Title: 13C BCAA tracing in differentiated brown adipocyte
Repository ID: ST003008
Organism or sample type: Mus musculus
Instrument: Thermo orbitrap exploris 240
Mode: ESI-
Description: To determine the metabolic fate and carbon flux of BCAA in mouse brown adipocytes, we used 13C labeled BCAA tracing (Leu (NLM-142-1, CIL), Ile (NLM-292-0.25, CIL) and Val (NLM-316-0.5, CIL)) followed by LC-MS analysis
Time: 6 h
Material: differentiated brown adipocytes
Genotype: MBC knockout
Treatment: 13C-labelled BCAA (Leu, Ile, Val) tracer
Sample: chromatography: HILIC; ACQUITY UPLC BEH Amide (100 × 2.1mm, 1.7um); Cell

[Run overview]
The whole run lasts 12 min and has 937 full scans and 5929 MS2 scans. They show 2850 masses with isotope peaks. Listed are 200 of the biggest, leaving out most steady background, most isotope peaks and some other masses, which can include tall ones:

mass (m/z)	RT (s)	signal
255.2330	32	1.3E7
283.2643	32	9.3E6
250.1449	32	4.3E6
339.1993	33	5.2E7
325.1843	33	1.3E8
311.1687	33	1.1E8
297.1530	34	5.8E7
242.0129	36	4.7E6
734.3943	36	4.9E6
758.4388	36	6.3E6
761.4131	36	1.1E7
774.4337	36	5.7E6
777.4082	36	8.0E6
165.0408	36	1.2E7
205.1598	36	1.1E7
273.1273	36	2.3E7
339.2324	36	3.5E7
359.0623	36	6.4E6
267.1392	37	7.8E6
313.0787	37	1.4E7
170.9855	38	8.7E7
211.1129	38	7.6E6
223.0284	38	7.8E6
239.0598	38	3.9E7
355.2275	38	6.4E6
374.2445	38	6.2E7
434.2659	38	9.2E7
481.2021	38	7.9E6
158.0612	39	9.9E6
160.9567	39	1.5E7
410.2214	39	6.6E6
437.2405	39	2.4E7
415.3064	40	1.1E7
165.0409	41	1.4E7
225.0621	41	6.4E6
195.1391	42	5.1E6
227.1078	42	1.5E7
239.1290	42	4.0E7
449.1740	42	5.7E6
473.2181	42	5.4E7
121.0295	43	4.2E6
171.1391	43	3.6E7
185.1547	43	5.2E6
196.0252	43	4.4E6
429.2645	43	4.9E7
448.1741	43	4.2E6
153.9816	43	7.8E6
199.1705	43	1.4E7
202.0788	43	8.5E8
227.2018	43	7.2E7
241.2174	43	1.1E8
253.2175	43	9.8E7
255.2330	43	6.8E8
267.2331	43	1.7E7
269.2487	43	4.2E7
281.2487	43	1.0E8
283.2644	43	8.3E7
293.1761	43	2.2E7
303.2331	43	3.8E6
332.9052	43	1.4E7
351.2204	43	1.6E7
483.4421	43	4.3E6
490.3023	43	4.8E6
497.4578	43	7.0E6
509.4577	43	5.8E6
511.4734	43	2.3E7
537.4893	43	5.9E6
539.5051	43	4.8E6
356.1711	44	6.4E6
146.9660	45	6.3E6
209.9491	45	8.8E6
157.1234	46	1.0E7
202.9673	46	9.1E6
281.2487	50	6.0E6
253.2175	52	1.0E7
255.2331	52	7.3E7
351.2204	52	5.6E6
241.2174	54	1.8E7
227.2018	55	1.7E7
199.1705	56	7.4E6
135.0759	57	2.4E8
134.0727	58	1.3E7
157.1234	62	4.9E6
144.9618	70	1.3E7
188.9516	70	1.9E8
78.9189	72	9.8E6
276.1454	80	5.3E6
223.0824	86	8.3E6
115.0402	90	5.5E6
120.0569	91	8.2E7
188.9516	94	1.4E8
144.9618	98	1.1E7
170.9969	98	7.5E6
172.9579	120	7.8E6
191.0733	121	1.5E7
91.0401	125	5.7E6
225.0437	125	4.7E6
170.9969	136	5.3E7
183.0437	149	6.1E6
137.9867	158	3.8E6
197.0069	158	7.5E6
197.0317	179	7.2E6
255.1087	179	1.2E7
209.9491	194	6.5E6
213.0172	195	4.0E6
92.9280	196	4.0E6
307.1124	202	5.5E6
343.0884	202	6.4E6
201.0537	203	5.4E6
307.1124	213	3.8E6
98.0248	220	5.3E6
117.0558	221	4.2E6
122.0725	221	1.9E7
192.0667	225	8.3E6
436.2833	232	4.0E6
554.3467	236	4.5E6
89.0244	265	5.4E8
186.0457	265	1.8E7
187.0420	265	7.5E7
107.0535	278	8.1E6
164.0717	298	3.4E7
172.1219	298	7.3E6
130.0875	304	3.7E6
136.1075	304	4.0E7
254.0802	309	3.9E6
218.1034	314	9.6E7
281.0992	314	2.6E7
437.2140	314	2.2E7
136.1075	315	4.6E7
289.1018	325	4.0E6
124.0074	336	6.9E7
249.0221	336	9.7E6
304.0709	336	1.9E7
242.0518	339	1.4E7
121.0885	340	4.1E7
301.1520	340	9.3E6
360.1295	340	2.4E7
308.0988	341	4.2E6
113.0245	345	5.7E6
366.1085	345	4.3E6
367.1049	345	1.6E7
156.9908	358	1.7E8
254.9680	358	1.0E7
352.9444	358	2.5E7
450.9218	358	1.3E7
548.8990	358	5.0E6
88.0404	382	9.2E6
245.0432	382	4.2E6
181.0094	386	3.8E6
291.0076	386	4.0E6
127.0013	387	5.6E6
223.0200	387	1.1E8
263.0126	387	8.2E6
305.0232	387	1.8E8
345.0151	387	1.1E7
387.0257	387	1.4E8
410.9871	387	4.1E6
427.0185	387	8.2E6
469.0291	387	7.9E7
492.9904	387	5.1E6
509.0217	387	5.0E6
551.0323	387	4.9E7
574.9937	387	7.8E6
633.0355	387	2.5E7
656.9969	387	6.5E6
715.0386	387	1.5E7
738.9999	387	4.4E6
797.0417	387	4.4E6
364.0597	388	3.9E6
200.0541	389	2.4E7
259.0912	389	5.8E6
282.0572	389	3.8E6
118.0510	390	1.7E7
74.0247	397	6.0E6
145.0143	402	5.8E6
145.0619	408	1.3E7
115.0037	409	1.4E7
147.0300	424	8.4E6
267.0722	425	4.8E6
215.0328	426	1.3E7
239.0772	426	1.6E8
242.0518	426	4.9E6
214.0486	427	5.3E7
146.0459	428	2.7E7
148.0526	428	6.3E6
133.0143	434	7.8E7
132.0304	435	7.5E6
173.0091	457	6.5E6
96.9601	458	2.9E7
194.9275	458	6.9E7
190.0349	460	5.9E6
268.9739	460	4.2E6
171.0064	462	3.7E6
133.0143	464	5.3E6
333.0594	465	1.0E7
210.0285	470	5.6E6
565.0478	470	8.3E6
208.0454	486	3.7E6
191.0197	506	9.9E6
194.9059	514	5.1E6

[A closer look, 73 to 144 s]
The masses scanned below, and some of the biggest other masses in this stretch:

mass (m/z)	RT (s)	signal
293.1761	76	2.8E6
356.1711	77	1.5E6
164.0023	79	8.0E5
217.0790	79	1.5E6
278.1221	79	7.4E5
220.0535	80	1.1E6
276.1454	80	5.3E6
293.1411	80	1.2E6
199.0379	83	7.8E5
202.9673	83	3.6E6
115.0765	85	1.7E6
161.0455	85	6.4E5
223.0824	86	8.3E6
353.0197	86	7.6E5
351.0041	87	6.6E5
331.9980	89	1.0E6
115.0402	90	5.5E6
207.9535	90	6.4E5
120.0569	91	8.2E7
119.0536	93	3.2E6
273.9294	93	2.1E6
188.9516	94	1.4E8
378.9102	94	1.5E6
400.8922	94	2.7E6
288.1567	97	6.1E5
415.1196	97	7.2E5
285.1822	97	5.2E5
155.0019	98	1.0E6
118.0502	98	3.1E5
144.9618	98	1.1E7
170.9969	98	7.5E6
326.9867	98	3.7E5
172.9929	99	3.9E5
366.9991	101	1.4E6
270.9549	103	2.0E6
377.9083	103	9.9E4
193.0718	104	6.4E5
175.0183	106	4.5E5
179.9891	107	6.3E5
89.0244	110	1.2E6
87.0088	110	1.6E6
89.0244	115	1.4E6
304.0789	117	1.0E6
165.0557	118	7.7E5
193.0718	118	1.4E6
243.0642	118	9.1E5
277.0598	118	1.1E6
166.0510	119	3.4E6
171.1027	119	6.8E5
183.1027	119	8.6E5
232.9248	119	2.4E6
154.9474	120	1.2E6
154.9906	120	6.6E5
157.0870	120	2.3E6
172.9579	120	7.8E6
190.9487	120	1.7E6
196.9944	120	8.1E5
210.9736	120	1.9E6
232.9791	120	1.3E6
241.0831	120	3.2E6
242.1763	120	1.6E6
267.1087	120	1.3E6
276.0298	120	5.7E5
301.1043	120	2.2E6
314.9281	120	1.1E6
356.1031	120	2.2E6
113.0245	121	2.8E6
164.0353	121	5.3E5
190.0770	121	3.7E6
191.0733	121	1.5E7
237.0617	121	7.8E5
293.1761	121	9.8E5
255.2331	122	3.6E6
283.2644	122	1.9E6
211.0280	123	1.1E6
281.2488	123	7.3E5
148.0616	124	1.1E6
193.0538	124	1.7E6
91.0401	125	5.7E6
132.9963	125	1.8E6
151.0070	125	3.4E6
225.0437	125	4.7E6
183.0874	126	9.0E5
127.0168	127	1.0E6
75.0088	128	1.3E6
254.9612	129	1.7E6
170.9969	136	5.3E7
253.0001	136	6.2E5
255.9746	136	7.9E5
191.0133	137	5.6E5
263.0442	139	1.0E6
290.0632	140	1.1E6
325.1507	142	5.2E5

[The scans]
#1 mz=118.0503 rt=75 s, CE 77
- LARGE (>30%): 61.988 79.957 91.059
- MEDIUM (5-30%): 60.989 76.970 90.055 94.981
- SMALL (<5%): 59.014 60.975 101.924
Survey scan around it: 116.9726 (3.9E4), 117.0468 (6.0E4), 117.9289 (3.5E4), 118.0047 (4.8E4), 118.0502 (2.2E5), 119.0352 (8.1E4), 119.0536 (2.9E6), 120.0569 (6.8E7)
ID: Losses from the precursor: CO to 90.055, C4H8 to 61.988.

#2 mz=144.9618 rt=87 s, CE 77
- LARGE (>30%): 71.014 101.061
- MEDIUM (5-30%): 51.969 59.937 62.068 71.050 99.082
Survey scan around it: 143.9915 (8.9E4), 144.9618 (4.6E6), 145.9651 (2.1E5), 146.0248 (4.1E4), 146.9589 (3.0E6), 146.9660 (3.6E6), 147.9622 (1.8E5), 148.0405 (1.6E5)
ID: Composition C6H3Cl2-; not identified further. May be an in-source fragment. Some main peaks are unassigned, so the spectrum may be mixed.

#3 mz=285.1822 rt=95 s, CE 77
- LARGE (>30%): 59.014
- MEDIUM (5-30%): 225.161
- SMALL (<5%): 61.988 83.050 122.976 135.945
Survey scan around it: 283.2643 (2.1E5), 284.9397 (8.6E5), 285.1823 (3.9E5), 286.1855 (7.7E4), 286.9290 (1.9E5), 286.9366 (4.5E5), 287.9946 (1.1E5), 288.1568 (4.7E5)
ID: Best ion formula, uncertain: C14H25N2O4-. Estimated probability 0.68. The spectrum may be mixed.
Peaks:
225.161 C12H21N2O2- (C2H4O2 lost)
59.014 C2H3O2-

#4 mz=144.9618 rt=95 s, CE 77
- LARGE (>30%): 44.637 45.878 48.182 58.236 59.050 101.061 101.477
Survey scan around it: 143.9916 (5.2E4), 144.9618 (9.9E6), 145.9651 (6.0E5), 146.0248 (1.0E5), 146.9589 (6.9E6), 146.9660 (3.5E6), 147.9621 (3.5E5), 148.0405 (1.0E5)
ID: Composition C6H3Cl2-; not identified further. May be an in-source fragment. Some main peaks are unassigned, so the spectrum may be mixed.

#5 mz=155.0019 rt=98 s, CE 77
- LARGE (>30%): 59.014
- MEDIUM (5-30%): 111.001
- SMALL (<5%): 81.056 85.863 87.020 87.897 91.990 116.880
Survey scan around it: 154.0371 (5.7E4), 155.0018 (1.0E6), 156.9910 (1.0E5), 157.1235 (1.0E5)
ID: Best ion formula, uncertain: C3H7O5S-. A better scan would help confirm this. Estimated probability 0.87.
Peaks:
59.014 C2H3O2- (CH4O3S lost)

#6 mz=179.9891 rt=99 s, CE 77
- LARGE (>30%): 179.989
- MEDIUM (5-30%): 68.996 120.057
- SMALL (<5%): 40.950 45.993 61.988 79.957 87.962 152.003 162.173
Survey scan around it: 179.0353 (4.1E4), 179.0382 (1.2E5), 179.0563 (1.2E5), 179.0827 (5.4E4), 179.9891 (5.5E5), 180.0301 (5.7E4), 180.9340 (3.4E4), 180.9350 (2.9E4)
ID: C3F6NO-; most likely C3HF6NO as [M-H]-. No structure assigned. A better scan would help confirm this. Estimated probability 0.74.
Peaks:
179.989 C3F6NO- (precursor)
68.996 CF3- (C2F3NO lost)
Structure candidates for C3HF6NO [M-H]-, most likely first:
N-(1,1,1,3,3,3-hexafluoropropan-2-ylidene)hydroxylamine, ON=C(C(F)(F)F)C(F)(F)F: 0.21
2,2,2-trifluoro-N-(trifluoromethyl)acetamide, O=C(NC(F)(F)F)C(F)(F)F: 0.20
other: 0.59

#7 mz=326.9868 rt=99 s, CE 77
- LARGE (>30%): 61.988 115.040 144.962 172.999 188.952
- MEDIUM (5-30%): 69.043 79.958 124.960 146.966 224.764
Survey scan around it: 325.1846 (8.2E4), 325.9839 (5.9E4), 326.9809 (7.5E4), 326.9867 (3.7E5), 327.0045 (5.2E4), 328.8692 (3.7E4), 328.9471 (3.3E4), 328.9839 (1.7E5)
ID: Likely inorganic or metal-containing ion. A better scan would help confirm this. Estimated probability 0.78.

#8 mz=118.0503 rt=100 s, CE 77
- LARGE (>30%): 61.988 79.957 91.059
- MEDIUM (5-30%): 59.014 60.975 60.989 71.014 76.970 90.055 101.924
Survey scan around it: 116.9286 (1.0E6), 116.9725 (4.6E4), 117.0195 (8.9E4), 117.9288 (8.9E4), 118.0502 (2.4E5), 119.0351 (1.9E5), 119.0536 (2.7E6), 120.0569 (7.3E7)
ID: Losses from the precursor: CO to 90.055, C4H8 to 61.988. Fragments with one fitting formula: 71.014 C3H3O2-, 59.014 C2H3O2-.

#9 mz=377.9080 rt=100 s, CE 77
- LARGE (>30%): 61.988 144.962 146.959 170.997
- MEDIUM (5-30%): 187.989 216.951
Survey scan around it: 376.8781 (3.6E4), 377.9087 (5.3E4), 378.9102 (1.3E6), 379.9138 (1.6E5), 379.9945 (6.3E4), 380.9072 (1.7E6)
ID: Likely inorganic or metal-containing ion. A better scan would help confirm this. Estimated probability 0.78.

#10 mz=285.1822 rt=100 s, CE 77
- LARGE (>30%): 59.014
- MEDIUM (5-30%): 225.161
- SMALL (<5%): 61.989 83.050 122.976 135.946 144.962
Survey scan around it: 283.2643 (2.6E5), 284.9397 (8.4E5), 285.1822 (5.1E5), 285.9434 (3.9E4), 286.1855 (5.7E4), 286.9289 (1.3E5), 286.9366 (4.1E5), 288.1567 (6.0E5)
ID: Best ion formula, uncertain: C14H25N2O4-. Estimated probability 0.68. The spectrum may be mixed.
Peaks:
225.161 C12H21N2O2- (C2H4O2 lost)
59.014 C2H3O2-

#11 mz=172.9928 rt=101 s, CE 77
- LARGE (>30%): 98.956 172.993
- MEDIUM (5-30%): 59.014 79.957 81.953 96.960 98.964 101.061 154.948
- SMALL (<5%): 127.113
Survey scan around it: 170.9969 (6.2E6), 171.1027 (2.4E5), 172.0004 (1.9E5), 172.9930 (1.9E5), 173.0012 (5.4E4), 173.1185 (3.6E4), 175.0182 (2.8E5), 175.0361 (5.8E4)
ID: Likely inorganic or metal-containing ion. Estimated probability 0.80.

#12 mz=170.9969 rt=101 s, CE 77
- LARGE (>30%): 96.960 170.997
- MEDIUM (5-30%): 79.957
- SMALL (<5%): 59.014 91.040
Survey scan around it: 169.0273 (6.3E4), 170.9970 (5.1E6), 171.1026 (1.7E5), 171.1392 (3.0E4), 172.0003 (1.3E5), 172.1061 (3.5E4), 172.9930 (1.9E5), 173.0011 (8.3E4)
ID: Composition C3H7O6S-; not identified further. Estimated probability 1.00. Class: Organic sulfuric acids and derivatives.
Peaks:
170.997 C3H7O6S- (precursor)
96.960 HO4S- (C3H6O2 lost)
59.014 C2H3O2- (CH4O4S lost)

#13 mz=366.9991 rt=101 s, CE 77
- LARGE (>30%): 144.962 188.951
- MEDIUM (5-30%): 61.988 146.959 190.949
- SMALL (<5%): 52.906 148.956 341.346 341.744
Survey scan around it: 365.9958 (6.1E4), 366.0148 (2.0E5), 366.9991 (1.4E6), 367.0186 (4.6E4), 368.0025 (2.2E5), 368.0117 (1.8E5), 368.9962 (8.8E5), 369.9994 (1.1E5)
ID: Tentative formulas, best first: C11H13O10P2- 0.50.

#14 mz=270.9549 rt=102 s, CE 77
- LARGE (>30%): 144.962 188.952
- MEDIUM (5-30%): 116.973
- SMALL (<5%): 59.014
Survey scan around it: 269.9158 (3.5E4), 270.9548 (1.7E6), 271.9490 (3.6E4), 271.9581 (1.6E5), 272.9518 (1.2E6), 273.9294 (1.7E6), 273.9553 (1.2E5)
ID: Likely inorganic or metal-containing ion. Estimated probability 0.80.

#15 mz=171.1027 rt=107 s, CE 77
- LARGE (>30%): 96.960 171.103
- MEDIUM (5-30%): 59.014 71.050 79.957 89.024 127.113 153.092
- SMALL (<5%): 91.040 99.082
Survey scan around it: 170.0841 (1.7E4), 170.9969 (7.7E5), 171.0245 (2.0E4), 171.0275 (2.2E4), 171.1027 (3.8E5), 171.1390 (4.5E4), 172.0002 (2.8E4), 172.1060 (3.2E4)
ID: Best ion formula, uncertain: C9H15O3-. The spectrum may be mixed.

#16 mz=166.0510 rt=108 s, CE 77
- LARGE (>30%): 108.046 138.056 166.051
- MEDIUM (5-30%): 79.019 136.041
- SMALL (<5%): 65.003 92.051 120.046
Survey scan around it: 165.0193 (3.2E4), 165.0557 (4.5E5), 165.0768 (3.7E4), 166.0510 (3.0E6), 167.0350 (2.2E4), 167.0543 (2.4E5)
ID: Putatively Pyridoxal (C8H9NO3, [M-H]-): Cc1ncc(CO)c(C=O)c1O. (Pyridines and derivatives).
Peaks:
166.051 C8H8NO3- (precursor)
138.056 C7H8NO2- (CO lost)
136.041 C7H6NO2- (CH2O lost)
120.046 C7H6NO- (CH2O2 lost)
108.046 C6H6NO- (C2H2O2 lost)
92.051 C6H6N- (C2H2O3 lost)
79.019 C5H3O- (C3H5NO2 lost)
65.003 C4HO- (C4H7NO2 lost)

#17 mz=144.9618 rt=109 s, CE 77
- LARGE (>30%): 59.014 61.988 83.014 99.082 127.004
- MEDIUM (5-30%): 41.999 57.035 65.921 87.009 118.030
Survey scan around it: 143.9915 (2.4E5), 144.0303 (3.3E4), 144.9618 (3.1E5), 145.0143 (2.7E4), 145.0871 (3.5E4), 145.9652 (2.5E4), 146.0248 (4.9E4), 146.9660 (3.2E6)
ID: Composition C6H3Cl2-; not identified further. May be an in-source fragment. Some main peaks are unassigned, so the spectrum may be mixed.

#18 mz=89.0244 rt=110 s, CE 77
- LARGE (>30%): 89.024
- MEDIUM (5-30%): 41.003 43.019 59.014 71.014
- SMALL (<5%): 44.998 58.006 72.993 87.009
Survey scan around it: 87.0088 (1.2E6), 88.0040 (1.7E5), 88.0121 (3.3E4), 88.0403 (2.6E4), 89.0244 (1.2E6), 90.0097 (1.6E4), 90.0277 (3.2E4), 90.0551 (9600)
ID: Composition C3H5O3-; not identified further. Estimated probability 1.00. Class: Organooxygen compounds.
Peaks:
89.024 C3H5O3- (precursor)
72.993 C2HO3- (CH4 lost)
71.014 C3H3O2- (H2O lost)
59.014 C2H3O2- (CH2O lost)
44.998 CHO2- (C2H4O lost)
43.019 C2H3O- (CH2O2 lost)
41.003 C2HO- (CH4O2 lost)

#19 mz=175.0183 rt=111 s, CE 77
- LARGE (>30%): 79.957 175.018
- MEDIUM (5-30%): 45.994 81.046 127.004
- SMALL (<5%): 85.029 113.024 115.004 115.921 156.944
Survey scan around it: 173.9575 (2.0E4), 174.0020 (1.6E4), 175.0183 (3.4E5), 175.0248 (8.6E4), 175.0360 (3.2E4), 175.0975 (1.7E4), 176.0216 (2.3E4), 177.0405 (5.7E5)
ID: C5H7N2O3S-; most likely C5H8N2O3S as [M-H]-. No structure assigned. Estimated probability 0.98.
Peaks:
175.018 C5H7N2O3S- (precursor)
85.029 C4H5O2- (CH2N2OS lost)
81.046 C4H5N2- (CH2O3S lost)
Structure candidates for C5H8N2O3S [M-H]-, most likely first:
Cc1nccn1CS(=O)(=O)O (in silico): 0.14
Cn1ccnc1CS(=O)(=O)O (in silico): 0.03
other: 0.83

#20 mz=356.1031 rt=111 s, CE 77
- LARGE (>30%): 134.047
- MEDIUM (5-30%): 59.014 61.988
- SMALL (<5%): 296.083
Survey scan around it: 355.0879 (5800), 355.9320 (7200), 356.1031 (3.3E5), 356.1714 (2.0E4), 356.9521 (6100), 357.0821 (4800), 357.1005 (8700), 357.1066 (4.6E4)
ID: Composition C13H18N5O5S-; not identified further. Estimated probability 0.92.
Peaks:
134.047 C5H4N5-
59.014 C2H3O2-

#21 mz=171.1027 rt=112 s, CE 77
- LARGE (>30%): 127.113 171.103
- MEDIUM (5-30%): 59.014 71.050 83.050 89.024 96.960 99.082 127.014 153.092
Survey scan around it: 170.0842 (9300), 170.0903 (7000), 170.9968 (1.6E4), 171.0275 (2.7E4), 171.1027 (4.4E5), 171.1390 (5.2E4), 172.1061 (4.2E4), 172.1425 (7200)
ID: C9H15O3-; most likely C9H16O3 as [M-H]-. No structure assigned. Estimated probability 0.98.
Peaks:
171.103 C9H15O3- (precursor)
153.092 C9H13O2- (H2O lost)
127.113 C8H15O- (CO2 lost)
99.082 C6H11O- (C3H4O2 lost)
89.024 C3H5O3- (C6H10 lost)
83.050 C5H7O- (C4H8O2 lost)
71.050 C4H7O- (C5H8O2 lost)
59.014 C2H3O2- (C7H12O lost)

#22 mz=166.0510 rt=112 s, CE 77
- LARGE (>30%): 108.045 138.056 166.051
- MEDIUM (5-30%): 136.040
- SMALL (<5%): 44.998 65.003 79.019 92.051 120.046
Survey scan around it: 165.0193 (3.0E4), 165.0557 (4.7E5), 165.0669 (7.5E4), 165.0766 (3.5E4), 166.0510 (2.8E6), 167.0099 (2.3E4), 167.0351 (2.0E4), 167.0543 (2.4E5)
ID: Level 2: Pyridoxal | C8H9NO3 | [M-H]- | Cc1ncc(CO)c(C=O)c1O. (Organoheterocyclic compounds / Pyridines and derivatives).
Peaks:
166.051 C8H8NO3- (precursor)
138.056 C7H8NO2- (CO lost)
136.040 C7H6NO2- (CH2O lost)
120.046 C7H6NO- (CH2O2 lost)
108.045 C6H6NO- (C2H2O2 lost)
92.051 C6H6N- (C2H2O3 lost)
79.019 C5H3O- (C3H5NO2 lost)
65.003 C4HO- (C4H7NO2 lost)

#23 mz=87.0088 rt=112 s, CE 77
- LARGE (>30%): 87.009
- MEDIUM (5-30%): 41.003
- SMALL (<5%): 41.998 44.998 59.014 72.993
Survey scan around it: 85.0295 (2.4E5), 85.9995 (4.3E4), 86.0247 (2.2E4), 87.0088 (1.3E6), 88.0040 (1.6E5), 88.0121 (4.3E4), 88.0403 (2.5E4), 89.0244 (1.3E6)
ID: Composition C3H3O3-; not identified further. Estimated probability 1.00.
Peaks:
87.009 C3H3O3- (precursor)
72.993 C2HO3- (CH2 lost)
59.014 C2H3O2- (CO lost)
44.998 CHO2- (C2H2O lost)
41.003 C2HO- (CH2O2 lost)

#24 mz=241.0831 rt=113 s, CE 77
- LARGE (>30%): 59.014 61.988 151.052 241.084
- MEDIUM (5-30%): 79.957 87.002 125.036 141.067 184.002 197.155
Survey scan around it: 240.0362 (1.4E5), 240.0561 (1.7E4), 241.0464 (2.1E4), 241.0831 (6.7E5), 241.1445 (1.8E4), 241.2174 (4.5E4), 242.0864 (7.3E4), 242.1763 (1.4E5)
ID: Composition C10H13N2O5-; not identified further. Estimated probability 1.00. Class: Pyrimidine nucleosides.
Peaks:
241.084 C10H13N2O5- (precursor)
151.052 C7H7N2O2- (C3H6O3 lost)
141.067 C6H9N2O2- (C4H4O3 lost)
125.036 C5H5N2O2- (C5H8O3 lost)
59.014 C2H3O2- (C8H10N2O3 lost)

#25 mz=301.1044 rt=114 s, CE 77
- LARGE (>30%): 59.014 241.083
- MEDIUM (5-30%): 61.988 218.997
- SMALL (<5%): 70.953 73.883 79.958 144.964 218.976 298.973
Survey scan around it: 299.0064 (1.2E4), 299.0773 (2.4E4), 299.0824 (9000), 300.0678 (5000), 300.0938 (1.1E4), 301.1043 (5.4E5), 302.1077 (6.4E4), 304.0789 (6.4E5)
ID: Elutes with scan 24, and the two masses fit one molecule, C10H14N2O5, as [M-H]- there and [M+CH3COO]- here. The ion is then C12H17N2O7-.
Peaks:
241.083 C10H13N2O5- (C2H4O2 lost)
59.014 C2H3O2-

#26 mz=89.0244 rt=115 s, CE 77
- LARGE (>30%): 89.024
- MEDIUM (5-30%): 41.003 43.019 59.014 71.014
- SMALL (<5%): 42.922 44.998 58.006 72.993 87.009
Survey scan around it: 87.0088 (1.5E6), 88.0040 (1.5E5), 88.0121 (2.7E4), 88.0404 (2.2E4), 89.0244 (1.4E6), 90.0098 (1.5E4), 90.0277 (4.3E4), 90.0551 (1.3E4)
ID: Composition C3H5O3-; not identified further. Estimated probability 1.00. Class: Organooxygen compounds.
Peaks:
89.024 C3H5O3- (precursor)
72.993 C2HO3- (CH4 lost)
71.014 C3H3O2- (H2O lost)
59.014 C2H3O2- (CH2O lost)
44.998 CHO2- (C2H4O lost)
43.019 C2H3O- (CH2O2 lost)
41.003 C2HO- (CH4O2 lost)

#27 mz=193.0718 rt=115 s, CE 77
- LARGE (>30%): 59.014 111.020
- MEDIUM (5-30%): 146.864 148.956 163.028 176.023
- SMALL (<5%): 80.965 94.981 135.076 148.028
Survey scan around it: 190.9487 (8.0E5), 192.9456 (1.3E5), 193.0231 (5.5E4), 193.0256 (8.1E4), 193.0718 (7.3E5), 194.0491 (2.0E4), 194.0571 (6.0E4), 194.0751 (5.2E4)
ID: Composition C7H13O6-; not identified further. Estimated probability 0.99.
Peaks:
59.014 C2H3O2- (C5H10O4 lost)

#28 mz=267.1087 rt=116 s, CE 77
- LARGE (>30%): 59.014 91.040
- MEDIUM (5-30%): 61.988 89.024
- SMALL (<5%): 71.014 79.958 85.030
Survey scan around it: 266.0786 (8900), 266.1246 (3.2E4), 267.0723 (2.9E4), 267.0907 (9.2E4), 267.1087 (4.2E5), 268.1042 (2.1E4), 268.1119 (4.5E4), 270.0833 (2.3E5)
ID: Best ion formula, uncertain: C10H19O8-. Estimated probability 0.67.
Peaks:
91.040 C3H7O3- (C7H12O5 lost)
89.024 C3H5O3- (C7H14O5 lost)
59.014 C2H3O2-

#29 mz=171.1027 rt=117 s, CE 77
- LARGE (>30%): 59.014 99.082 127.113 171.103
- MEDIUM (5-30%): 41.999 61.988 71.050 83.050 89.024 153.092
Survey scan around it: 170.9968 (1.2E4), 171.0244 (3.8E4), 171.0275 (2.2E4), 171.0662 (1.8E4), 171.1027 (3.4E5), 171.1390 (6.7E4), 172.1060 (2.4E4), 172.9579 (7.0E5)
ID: Composition C9H15O3-; not identified further. Estimated probability 1.00.
Peaks:
171.103 C9H15O3- (precursor)
153.092 C9H13O2- (H2O lost)
127.113 C8H15O- (CO2 lost)
99.082 C6H11O- (C3H4O2 lost)
89.024 C3H5O3- (C6H10 lost)
83.050 C5H7O- (C4H8O2 lost)
71.050 C4H7O- (C5H8O2 lost)
59.014 C2H3O2- (C7H12O lost)

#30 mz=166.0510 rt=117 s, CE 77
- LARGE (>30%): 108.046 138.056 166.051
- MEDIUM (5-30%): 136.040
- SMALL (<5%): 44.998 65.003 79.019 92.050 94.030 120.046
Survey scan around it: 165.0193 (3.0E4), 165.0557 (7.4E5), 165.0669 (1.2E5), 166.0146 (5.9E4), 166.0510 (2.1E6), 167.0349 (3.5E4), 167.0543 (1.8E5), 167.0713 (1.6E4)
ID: Neutral formula C8H9NO3 ([M-H]-); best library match Pyridoxal, SMILES Cc1ncc(CO)c(C=O)c1O. Class: Organoheterocyclic compounds / Pyridines and derivatives.
Peaks:
166.051 C8H8NO3- (precursor)
138.056 C7H8NO2- (CO lost)
136.040 C7H6NO2- (CH2O lost)
120.046 C7H6NO- (CH2O2 lost)
108.046 C6H6NO- (C2H2O2 lost)
94.030 C5H4NO- (C3H4O2 lost)
92.050 C6H6N- (C2H2O3 lost)
79.019 C5H3O- (C3H5NO2 lost)
65.003 C4HO- (C4H7NO2 lost)

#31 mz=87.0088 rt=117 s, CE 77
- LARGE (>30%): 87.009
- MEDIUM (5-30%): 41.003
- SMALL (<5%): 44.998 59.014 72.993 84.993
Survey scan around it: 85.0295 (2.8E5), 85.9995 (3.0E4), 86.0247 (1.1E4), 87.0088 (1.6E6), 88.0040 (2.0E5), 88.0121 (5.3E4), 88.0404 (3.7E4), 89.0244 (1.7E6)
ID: Composition C3H3O3-; not identified further. Estimated probability 1.00.
Peaks:
87.009 C3H3O3- (precursor)
72.993 C2HO3- (CH2 lost)
59.014 C2H3O2- (CO lost)
44.998 CHO2- (C2H2O lost)
41.003 C2HO- (CH2O2 lost)

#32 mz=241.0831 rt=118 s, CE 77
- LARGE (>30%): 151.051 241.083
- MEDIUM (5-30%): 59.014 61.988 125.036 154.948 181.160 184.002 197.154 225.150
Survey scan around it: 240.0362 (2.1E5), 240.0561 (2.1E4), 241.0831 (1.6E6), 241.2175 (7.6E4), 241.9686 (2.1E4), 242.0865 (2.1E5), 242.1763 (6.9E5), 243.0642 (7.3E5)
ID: Composition C10H13N2O5-; not identified further. Estimated probability 1.00. Class: Pyrimidine nucleosides.
Peaks:
241.083 C10H13N2O5- (precursor)
151.051 C7H7N2O2- (C3H6O3 lost)
125.036 C5H5N2O2- (C5H8O3 lost)
59.014 C2H3O2- (C8H10N2O3 lost)

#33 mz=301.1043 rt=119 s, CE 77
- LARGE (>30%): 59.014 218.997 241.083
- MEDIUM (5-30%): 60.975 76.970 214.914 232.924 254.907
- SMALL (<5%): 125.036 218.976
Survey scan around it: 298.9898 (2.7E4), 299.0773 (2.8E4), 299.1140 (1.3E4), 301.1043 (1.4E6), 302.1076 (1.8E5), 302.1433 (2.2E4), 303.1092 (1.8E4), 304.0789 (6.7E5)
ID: Elutes with scan 24, and together they fit one molecule, C10H14N2O5, as [M-H]- there and [M+CH3COO]- here. So this ion is probably C12H17N2O7-.
Peaks:
241.083 C10H13N2O5- (C2H4O2 lost)
125.036 C5H5N2O2- (C7H12O5 lost)
59.014 C2H3O2-

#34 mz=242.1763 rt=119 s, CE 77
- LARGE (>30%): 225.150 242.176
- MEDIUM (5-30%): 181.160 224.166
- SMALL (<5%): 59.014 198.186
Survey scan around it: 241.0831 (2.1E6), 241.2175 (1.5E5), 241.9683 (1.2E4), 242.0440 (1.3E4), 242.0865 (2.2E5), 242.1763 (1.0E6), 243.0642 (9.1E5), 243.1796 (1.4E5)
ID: C13H24NO3-; most likely C13H25NO3 as [M-H]-. No structure assigned. Estimated probability 1.00. Class: Fatty Acyls.
Peaks:
242.176 C13H24NO3- (precursor)
225.150 C13H21O3- (NH3 lost)
224.166 C13H22NO2- (H2O lost)
181.160 C12H21O- (CH3NO2 lost)
Structure candidates for C13H25NO3 [M-H]-, most likely first:
13-amino-13-oxotridecanoic acid, NC(=O)CCCCCCCCCCCC(=O)O (in silico): 0.17
other: 0.83

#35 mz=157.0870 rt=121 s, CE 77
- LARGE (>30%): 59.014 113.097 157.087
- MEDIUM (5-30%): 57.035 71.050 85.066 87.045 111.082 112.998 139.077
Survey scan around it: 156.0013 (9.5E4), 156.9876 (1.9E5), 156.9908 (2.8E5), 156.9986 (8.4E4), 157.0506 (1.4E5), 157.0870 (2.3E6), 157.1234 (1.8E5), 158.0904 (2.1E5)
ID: Composition C8H13O3-; not identified further. Estimated probability 1.00.
Peaks:
157.087 C8H13O3- (precursor)
139.077 C8H11O2- (H2O lost)
113.097 C7H13O- (CO2 lost)
111.082 C7H11O- (CH2O2 lost)
87.045 C4H7O2- (C4H6O lost)
85.066 C5H9O- (C3H4O2 lost)
71.050 C4H7O- (C4H6O2 lost)
59.014 C2H3O2- (C6H10O lost)
57.035 C3H5O- (C5H8O2 lost)

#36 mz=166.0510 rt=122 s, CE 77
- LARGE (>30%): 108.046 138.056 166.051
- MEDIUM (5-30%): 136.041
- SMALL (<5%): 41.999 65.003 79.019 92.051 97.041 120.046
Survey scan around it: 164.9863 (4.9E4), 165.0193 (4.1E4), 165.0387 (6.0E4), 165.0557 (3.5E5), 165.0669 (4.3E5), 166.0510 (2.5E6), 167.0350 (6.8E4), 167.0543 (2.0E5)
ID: Pyridoxal, C8H9NO3, [M-H]-, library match (level 2). SMILES Cc1ncc(CO)c(C=O)c1O. (Organoheterocyclic compounds > Pyridines and derivatives).
Peaks:
166.051 C8H8NO3- (precursor)
138.056 C7H8NO2- (CO lost)
136.041 C7H6NO2- (CH2O lost)
120.046 C7H6NO- (CH2O2 lost)
108.046 C6H6NO- (C2H2O2 lost)
92.051 C6H6N- (C2H2O3 lost)
79.019 C5H3O- (C3H5NO2 lost)
65.003 C4HO- (C4H7NO2 lost)

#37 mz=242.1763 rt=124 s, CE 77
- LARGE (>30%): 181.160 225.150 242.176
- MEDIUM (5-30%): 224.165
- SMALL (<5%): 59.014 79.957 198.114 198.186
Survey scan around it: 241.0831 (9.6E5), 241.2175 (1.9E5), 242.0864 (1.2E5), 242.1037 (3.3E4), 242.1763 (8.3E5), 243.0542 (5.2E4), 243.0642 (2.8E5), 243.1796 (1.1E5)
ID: C13H24NO3-; most likely C13H25NO3 as [M-H]-. No structure assigned. Estimated probability 1.00. Class: Fatty Acyls.
Peaks:
242.176 C13H24NO3- (precursor)
225.150 C13H21O3- (NH3 lost)
224.165 C13H22NO2- (H2O lost)
198.114 C10H16NO3- (C3H8 lost)
181.160 C12H21O- (CH3NO2 lost)
59.014 C2H3O2- (C11H21NO lost)
Structure candidates for C13H25NO3 [M-H]-, most likely first:
13-amino-13-oxotridecanoic acid, NC(=O)CCCCCCCCCCCC(=O)O (in silico): 0.17
other: 0.83

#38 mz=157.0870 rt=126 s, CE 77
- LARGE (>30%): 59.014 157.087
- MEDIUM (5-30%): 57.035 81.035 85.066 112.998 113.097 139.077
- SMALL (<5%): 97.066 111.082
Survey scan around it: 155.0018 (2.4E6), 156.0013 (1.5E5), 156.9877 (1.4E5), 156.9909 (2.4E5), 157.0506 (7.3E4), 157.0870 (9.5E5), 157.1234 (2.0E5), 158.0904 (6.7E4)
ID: Composition C8H13O3-; not identified further. Estimated probability 1.00.
Peaks:
157.087 C8H13O3- (precursor)
139.077 C8H11O2- (H2O lost)
113.097 C7H13O- (CO2 lost)
97.066 C6H9O- (C2H4O2 lost)
85.066 C5H9O- (C3H4O2 lost)
81.035 C5H5O- (C3H8O2 lost)
59.014 C2H3O2- (C6H10O lost)
57.035 C3H5O- (C5H8O2 lost)

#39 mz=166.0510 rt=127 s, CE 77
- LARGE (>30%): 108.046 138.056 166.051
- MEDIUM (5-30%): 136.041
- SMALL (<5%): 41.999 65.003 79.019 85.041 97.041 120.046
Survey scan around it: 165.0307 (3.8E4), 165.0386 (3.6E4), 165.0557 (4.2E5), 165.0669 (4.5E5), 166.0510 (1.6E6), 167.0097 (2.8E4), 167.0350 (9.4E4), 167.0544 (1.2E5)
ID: Level 2: Pyridoxal | C8H9NO3 | [M-H]- | Cc1ncc(CO)c(C=O)c1O. Belongs to Pyridines and derivatives.
Peaks:
166.051 C8H8NO3- (precursor)
138.056 C7H8NO2- (CO lost)
136.041 C7H6NO2- (CH2O lost)
120.046 C7H6NO- (CH2O2 lost)
108.046 C6H6NO- (C2H2O2 lost)
79.019 C5H3O- (C3H5NO2 lost)
65.003 C4HO- (C4H7NO2 lost)

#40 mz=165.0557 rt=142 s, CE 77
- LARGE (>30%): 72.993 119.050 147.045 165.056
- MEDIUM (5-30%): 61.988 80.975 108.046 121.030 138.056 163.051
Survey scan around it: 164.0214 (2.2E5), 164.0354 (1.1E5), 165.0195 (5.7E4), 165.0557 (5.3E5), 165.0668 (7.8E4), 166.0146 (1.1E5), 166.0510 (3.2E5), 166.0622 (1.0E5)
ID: Composition C9H9O3-; not identified further. Estimated probability 1.00.
Peaks:
147.045 C9H7O2- (H2O lost)
121.030 C7H5O2- (C2H4O lost)
119.050 C8H7O- (CH2O2 lost)
72.993 C2HO3- (C7H8 lost)

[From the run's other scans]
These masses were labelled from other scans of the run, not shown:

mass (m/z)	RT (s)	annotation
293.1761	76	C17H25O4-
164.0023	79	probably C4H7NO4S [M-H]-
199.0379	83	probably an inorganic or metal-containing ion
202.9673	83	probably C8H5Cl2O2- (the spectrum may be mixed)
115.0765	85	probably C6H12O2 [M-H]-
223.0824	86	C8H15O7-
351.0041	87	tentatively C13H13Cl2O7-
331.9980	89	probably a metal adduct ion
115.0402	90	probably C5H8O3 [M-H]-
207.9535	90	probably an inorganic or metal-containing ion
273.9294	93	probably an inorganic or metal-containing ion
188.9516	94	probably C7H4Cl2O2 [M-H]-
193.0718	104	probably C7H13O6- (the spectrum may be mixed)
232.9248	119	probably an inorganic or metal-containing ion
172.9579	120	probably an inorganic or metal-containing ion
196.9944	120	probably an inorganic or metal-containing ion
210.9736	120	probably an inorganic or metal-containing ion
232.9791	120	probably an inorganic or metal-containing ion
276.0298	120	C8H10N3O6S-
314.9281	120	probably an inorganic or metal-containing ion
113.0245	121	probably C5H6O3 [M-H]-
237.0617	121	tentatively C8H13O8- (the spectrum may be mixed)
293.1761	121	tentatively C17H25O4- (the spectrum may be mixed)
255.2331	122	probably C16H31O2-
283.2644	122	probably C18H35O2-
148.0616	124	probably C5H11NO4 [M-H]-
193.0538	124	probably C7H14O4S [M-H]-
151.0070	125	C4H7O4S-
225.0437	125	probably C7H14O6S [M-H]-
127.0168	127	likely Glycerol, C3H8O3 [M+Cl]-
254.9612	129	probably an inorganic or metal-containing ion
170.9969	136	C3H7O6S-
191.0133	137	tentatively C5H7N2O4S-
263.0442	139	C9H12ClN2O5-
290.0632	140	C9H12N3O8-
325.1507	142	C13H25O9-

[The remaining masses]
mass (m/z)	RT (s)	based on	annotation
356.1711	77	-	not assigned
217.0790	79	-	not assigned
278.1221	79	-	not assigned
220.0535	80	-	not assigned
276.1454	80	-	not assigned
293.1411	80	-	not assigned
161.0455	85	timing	probably [M+HCOO]- of the molecule that gives 115.0402 (C5H8O3)
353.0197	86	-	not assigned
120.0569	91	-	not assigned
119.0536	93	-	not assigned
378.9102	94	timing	probably [2M-H]- of the molecule that gives 188.9516 (C7H4Cl2O2)
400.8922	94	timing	probably [2M+Na-2H]- of the molecule that gives 188.9516 (C7H4Cl2O2)
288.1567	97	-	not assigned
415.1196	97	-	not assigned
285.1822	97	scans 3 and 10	tentatively C14H25N2O4- (the spectrum may be mixed)
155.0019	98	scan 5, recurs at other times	tentatively C3H7O5S- (perhaps background, or a peak's tail)
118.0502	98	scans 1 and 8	not assigned
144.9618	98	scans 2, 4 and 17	probably C6H3Cl2- (the spectrum may be mixed)
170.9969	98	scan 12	C3H7O6S-
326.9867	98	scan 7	probably an inorganic or metal-containing ion
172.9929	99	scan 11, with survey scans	probably an isotope peak of 170.9969
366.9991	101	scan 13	not assigned
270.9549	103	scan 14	probably an inorganic or metal-containing ion
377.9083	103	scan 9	probably an inorganic or metal-containing ion
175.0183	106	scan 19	probably C5H8N2O3S [M-H]-
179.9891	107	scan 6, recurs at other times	probably C3HF6NO [M-H]- (perhaps background, or a peak's tail)
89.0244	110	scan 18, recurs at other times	C3H5O3- (perhaps background, or a peak's tail)
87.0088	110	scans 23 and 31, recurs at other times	C3H3O3- (perhaps background, or a peak's tail)
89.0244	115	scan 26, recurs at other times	C3H5O3- (perhaps background, or a peak's tail)
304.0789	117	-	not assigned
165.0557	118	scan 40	C9H9O3-
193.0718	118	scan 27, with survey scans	probably an isotope peak of 191.0733, and not the ion that its scan alone suggests
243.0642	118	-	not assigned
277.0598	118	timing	probably [M+Cl]- of the molecule that gives 241.0831 (C10H14N2O5)
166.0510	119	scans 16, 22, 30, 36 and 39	putatively Pyridoxal, C8H9NO3 [M-H]-
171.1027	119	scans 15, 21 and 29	probably C9H16O3 [M-H]-
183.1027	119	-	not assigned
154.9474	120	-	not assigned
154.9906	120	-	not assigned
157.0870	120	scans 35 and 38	C8H13O3-
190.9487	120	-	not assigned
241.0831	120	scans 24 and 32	C10H13N2O5-, which with 301.1043 and 277.0598 fits [M-H]- of C10H14N2O5
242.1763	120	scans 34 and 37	probably C13H25NO3 [M-H]-
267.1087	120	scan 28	tentatively C10H19O8-
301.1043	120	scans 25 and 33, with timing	probably [M+CH3COO]- of the molecule that gives 241.0831 (C10H14N2O5)
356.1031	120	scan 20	C13H18N5O5S-
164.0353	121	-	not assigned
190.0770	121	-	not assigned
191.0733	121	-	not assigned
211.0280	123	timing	probably [M+CH3COO]- of the molecule that gives 151.0070 (C4H8O4S)
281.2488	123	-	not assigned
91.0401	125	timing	probably [M-H]- of the molecule that gives 127.0168 (likely Glycerol)
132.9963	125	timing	probably [M-H-H2O]- of the molecule that gives 151.0070 (C4H8O4S)
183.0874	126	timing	probably [2M-H]- of the molecule that gives 127.0168 (likely Glycerol)
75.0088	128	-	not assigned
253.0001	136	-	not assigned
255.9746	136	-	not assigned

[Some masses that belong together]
- At 90 s, 2 masses probably come from one molecule, C5H8O3: 115.0402 [M-H]- and 161.0455 [M+HCOO]-.
- At 94 s, 3 masses probably come from one molecule, C7H4Cl2O2: 188.9516 [M-H]-, 378.9102 [2M-H]- and 400.8922 [2M+Na-2H]-.
- At 120 s, 3 masses probably come from one molecule, C10H14N2O5: 241.0831 [M-H]-, 301.1043 [M+CH3COO]- and 277.0598 [M+Cl]-.
- At 125 s, 3 masses probably come from one molecule, C4H8O4S: 151.0070 [M-H]-, 211.0280 [M+CH3COO]- and 132.9963 [M-H-H2O]-.
- At 127 s, 3 masses probably come from one molecule, likely Glycerol (C3H8O3): 127.0168 [M+Cl]-, 91.0401 [M-H]- and 183.0874 [2M-H]-.